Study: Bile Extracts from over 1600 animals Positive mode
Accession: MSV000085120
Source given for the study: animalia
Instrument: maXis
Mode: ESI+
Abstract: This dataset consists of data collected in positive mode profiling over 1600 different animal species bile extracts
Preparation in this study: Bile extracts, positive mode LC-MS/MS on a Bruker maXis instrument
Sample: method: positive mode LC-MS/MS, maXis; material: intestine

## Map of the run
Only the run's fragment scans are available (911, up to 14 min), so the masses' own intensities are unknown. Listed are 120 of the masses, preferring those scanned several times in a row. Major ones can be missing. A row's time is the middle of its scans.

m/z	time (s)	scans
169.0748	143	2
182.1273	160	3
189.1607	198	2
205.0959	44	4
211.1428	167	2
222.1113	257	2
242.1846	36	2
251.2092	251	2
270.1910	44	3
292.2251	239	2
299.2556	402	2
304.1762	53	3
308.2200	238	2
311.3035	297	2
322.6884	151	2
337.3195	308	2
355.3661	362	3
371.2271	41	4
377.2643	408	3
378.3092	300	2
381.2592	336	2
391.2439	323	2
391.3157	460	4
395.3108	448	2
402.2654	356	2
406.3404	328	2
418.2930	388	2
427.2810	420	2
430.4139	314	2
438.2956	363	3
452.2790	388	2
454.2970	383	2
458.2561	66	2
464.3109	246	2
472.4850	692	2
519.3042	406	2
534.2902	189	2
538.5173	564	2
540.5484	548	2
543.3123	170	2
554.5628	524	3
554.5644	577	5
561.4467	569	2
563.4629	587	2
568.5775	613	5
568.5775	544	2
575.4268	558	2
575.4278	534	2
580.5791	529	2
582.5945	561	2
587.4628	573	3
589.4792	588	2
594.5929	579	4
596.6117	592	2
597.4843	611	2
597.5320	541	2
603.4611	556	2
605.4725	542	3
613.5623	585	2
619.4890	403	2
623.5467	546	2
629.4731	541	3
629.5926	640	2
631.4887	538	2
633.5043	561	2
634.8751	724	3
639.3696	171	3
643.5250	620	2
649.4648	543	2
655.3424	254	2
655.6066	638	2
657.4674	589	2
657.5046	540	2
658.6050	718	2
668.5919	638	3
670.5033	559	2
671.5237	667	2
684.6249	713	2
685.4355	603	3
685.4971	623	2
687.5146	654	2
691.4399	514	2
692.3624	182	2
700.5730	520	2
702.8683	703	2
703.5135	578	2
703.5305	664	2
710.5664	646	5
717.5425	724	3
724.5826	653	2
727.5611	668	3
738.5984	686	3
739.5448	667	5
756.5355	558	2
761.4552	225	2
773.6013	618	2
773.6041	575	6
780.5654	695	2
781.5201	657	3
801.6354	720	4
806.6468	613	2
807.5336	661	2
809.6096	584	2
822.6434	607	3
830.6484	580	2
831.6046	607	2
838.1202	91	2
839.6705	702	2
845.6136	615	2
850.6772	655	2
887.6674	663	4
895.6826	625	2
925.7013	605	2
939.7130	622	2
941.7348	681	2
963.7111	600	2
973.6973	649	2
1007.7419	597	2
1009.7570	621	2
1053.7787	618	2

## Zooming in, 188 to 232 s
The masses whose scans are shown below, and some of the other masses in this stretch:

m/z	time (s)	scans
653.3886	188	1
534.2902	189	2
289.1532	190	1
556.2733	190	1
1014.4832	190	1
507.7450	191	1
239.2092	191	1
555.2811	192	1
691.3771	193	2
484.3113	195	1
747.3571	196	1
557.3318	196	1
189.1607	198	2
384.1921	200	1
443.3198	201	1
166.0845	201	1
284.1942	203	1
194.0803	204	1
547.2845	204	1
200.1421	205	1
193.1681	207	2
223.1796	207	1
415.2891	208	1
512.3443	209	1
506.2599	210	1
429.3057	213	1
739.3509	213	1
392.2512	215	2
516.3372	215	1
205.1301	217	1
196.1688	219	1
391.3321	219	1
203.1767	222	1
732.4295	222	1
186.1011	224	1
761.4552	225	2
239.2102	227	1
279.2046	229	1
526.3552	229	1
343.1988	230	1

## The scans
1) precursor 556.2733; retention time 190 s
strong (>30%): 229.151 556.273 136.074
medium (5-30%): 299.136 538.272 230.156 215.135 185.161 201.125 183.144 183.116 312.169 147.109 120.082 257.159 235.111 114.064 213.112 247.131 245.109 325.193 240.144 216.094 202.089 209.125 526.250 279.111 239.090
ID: Likely formula C26H39N5O7 ([M+Na]+, ion C26H39N5NaO7+). Likely class: Polypeptides. This ion alone may not settle the call.
Peaks:
- 136.074: C8H10NO+
- 183.116: C14H15+
- 209.125: C9H18N2NaO2+
- 215.135: C8H20N2NaO3+
- 216.094: C6H15N3NaO4+
- 235.111: C17H15O+
- 247.131: C15H19O3+
- 556.273: C26H39N5NaO7+ (precursor)

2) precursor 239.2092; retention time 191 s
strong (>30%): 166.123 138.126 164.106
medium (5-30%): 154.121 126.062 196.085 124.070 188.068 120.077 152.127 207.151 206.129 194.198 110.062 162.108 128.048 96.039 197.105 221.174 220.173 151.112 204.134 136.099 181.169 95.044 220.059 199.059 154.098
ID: Unassigned.

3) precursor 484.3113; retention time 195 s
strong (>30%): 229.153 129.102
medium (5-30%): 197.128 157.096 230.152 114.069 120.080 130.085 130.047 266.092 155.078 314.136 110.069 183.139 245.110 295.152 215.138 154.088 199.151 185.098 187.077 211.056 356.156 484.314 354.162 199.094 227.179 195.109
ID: Small ions: 129.102 C6H13N2O+, 120.080 C8H10N+.

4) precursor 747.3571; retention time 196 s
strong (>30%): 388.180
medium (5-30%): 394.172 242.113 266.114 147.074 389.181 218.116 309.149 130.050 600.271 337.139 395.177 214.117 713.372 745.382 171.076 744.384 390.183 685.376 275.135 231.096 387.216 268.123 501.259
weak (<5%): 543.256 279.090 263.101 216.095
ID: Tentative formulas, best first: C41H55N4O5S2+ 0.13. Small ions: 147.074 C5H11N2O3+.

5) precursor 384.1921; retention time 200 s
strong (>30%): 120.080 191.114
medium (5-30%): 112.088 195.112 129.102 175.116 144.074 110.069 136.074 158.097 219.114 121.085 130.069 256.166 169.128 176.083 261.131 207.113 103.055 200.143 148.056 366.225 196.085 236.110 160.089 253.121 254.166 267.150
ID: Tentative formulas, best first: C18H30N3O4S+ 0.11. Small ions: 158.097 C11H12N+, 144.074 C5H10N3O2+, 120.080 C8H10N+, 103.055 C8H7+.

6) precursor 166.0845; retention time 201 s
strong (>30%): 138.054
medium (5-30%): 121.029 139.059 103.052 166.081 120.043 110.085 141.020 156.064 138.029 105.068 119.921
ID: Likely formula C9H11NO2 ([M+H]+, ion C9H12NO2+).
Peaks:
- 103.052: C8H7+ (CH5NO2 lost)
- 105.068: C8H9+ (CH3NO2 lost)
- 120.043: C7H6NO+ (C2H6O lost)
- 121.029: C7H5O2+ (C2H7N lost)
- 138.054: C7H8NO2+ (C2H4 lost)

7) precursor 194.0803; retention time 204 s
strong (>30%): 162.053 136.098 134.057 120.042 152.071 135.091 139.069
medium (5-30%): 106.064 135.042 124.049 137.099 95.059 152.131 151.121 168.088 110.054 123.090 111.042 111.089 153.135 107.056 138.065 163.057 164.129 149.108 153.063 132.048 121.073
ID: Likely formula C10H11NO3 ([M+H]+, ion C10H12NO3+).

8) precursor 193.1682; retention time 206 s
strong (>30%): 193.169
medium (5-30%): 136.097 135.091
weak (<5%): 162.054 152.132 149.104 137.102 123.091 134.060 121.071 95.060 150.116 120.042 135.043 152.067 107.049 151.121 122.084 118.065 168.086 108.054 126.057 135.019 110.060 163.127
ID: Likely formula C12H20N2 ([M+H]+, ion C12H21N2+). This scan alone may not settle the call.
Chance of each structure for C12H20N2 [M+H]+:
- 2,3,5-Trimethyl-6-(2-methylbutyl)pyrazine, CCC(C)Cc1nc(C)c(C)nc1C: 0.10
- Pyrazine, trimethyl(3-methylbutyl)-, Cc1nc(C)c(CCC(C)C)nc1C: 0.04
- something else: 0.86
Peaks:
- 95.060: C5H7N2+ (C7H14 lost)
- 123.091: C7H11N2+ (C5H10 lost)
- 135.091: C8H11N2+ (C4H10 lost)
- 151.121: C9H15N2+ (C3H6 lost)
- 193.169: C12H21N2+ (precursor)

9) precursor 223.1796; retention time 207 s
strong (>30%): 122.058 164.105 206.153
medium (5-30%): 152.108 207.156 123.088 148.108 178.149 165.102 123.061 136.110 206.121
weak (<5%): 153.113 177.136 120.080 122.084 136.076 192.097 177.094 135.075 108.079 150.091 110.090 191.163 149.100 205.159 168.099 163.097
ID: Likely formula C13H22N2O ([M+H]+, ion C13H23N2O+).
Peaks:
- 108.079: C7H10N+
- 120.080: C8H10N+
- 122.058: C7H8NO+
- 136.076: C8H10NO+ (C5H13N lost)
- 136.110: C9H14N+ (C4H9NO lost)
- 150.091: C9H12NO+ (C4H11N lost)
- 164.105: C10H14NO+ (C3H9N lost)
- 165.102: C9H13N2O+ (C4H10 lost)
- 177.136: C11H17N2+ (C2H6O lost)
- 206.153: C13H20NO+ (NH3 lost)

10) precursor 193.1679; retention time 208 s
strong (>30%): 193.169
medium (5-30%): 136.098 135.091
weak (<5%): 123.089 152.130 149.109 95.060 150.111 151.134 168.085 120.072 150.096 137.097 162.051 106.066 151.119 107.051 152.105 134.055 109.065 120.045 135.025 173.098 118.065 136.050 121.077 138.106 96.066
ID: Likely formula C12H20N2 ([M+H]+, ion C12H21N2+). This scan alone may not settle the call.
Chance of each structure for C12H20N2 [M+H]+:
- 2,3,5-Trimethyl-6-(2-methylbutyl)pyrazine, CCC(C)Cc1nc(C)c(C)nc1C: 0.10
- Pyrazine, trimethyl(3-methylbutyl)-, Cc1nc(C)c(CCC(C)C)nc1C: 0.04
- something else: 0.86
Peaks:
- 95.060: C5H7N2+ (C7H14 lost)
- 123.089: C7H11N2+ (C5H10 lost)
- 135.091: C8H11N2+ (C4H10 lost)
- 193.169: C12H21N2+ (precursor)

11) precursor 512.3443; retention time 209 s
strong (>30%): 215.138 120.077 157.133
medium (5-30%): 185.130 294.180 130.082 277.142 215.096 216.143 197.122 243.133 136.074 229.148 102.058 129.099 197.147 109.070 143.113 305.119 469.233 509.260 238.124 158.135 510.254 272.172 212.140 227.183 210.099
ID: Small ions: 157.133 C8H17N2O+.

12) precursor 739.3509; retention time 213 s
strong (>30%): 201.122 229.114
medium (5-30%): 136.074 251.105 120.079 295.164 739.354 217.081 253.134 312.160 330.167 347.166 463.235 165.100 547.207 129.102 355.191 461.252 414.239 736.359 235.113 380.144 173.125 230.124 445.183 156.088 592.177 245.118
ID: Likely formula C33H50N6O13 ([M+H]+, ion C33H51N6O13+). This scan alone may not settle the call.
Peaks:
- 120.079: C8H10N+
- 129.102: C6H13N2O+
- 136.074: C8H10NO+
- 156.088: C5H10N5O+
- 201.122: C9H17N2O3+
- 229.114: C5H17N4O6+
- 230.124: C8H16N5O3+
- 235.113: C6H15N6O4+
- 251.105: C17H15O2+
- 253.134: C16H17N2O+
- 739.354: C33H51N6O13+ (precursor)

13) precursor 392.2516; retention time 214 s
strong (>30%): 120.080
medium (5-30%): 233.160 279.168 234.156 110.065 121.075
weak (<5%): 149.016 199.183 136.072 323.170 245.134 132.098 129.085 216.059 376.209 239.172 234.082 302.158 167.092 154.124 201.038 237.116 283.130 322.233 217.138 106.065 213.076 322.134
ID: Likely formula C21H33N3O4 ([M+H]+, ion C21H34N3O4+).
Chance of each structure for C21H33N3O4 [M+H]+:
- Ile-Phe-Leu, CCC(C)C(N)C(=O)NC(Cc1ccccc1)C(=O)NC(CC(C)C)C(=O)O: 0.15
- Leu-Phe-Leu, CC(C)CC(N)C(=O)NC(Cc1ccccc1)C(=O)NC(CC(C)C)C(=O)O: 0.11
- Phe-Ile-Ile, CCC(C)C(NC(=O)C(NC(=O)C(N)Cc1ccccc1)C(C)CC)C(=O)O: 0.10
- Ile-Phe-Ile, CCC(C)C(N)C(=O)NC(Cc1ccccc1)C(=O)NC(C(=O)O)C(C)CC: 0.09
- Phe-Leu-Leu, CC(C)CC(NC(=O)C(CC(C)C)NC(=O)C(N)Cc1ccccc1)C(=O)O: 0.08
- something else: 0.47
Peaks:
- 120.080: C8H10N+
- 121.075: C7H9N2+
- 279.168: C15H23N2O3+

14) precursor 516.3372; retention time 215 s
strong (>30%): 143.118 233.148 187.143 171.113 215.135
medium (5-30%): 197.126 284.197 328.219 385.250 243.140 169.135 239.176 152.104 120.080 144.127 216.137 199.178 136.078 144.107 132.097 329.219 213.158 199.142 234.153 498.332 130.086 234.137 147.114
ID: Likely formula C24H45N5O7 ([M+H]+, ion C24H46N5O7+).
Peaks:
- 120.080: C8H10N+
- 130.086: C6H12NO2+
- 143.118: C7H15N2O+
- 187.143: C9H19N2O2+
- 197.126: C10H17N2O2+
- 199.142: C10H19N2O2+
- 213.158: C11H21N2O2+
- 233.148: C10H21N2O4+
- 239.176: C18H23+

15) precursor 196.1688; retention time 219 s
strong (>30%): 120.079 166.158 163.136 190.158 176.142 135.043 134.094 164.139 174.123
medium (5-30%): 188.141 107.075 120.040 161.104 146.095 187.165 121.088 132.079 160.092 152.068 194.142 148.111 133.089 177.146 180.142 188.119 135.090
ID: Likely formula C12H21NO ([M+H]+, ion C12H22NO+). Some main peaks are unassigned, so the spectrum may be mixed.

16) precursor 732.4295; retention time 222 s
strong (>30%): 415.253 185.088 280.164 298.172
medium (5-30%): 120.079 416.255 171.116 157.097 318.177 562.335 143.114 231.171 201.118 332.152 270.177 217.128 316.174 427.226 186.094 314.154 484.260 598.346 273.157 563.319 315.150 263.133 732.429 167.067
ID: Likely formula C36H57N7O9 ([M+H]+, ion C36H58N7O9+).
Peaks:
- 120.079: C8H10N+
- 171.116: C13H15+
- 217.128: C8H17N4O3+
- 263.133: C9H19N4O5+
- 270.177: C8H24N5O5+
- 273.157: C16H21N2O2+
- 280.164: C14H22N3O3+
- 315.150: C9H23N4O8+
- 732.429: C36H58N7O9+ (precursor)

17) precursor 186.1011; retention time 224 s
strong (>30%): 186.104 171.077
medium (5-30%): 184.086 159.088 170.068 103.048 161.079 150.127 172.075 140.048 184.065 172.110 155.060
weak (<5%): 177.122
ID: Precursor loses CH5N to 155.060.

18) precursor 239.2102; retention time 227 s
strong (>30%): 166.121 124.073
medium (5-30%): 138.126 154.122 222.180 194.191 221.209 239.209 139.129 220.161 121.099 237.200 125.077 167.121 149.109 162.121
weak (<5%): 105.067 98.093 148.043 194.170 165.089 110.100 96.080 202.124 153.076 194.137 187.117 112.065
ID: Likely formula C14H26N2O ([M+H]+, ion C14H27N2O+).
Peaks:
- 96.080: C6H10N+
- 121.099: C9H13+
- 138.126: C9H16N+
- 154.122: C9H16NO+ (C5H11N lost)
- 166.121: C10H16NO+ (C4H11N lost)
- 239.209: C14H27N2O+ (precursor)

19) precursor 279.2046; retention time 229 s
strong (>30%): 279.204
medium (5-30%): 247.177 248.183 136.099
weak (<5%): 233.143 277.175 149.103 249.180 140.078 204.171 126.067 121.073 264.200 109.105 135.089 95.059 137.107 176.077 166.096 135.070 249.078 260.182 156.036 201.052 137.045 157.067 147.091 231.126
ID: Precursor loses CH4O to 247.177. Small ions: 137.107 C8H13N2+, 95.059 C5H7N2+.

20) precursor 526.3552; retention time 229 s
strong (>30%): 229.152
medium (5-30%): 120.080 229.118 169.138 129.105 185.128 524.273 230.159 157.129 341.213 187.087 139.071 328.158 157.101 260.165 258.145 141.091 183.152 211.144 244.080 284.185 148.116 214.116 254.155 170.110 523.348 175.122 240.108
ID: Small ions: 157.101 C12H13+, 120.080 C8H10N+.

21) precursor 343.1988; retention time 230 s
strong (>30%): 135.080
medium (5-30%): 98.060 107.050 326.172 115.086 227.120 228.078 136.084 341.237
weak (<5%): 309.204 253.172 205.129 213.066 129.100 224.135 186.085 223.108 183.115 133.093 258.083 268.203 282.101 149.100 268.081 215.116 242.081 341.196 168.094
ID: Ion formula probably C20H27N2O3+.
Peaks:
- 98.060: C5H8NO+
- 115.086: C5H11N2O+
- 135.080: C9H11O+
- 326.172: C20H24NO3+ (NH3 lost)

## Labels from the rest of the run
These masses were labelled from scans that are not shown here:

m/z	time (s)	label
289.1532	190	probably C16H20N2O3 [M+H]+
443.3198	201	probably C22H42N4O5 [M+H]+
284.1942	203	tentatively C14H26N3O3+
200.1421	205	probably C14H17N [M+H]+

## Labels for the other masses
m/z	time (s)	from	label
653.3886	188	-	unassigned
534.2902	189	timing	probably [M+H]+ of the molecule that gives 556.2733 (C26H39N5O7)
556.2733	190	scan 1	probably C26H39N5O7 [M+Na]+
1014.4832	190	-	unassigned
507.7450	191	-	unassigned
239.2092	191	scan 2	unassigned
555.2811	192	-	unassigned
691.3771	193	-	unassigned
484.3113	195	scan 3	unassigned
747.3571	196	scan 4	unassigned
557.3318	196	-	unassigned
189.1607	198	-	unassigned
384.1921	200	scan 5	unassigned
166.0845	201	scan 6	probably C9H11NO2 [M+H]+
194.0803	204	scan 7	probably C10H11NO3 [M+H]+
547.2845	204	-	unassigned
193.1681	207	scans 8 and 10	probably C12H20N2 [M+H]+
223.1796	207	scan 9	probably C13H22N2O [M+H]+
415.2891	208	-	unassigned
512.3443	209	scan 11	unassigned
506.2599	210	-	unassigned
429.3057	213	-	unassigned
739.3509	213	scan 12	probably C33H50N6O13 [M+H]+
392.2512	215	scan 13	probably C21H33N3O4 [M+H]+
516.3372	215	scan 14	probably C24H45N5O7 [M+H]+
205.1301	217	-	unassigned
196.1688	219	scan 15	probably C12H21NO [M+H]+ (the spectrum may be mixed)
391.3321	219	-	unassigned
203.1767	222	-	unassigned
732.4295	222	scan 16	probably C36H57N7O9 [M+H]+
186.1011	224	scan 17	unassigned
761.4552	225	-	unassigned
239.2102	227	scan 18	probably C14H26N2O [M+H]+
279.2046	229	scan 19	unassigned
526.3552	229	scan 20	unassigned
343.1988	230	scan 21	tentatively C20H27N2O3+

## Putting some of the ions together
- At 190 s, 2 masses probably come from one molecule, C26H39N5O7: 556.2733 [M+Na]+ and 534.2902 [M+H]+.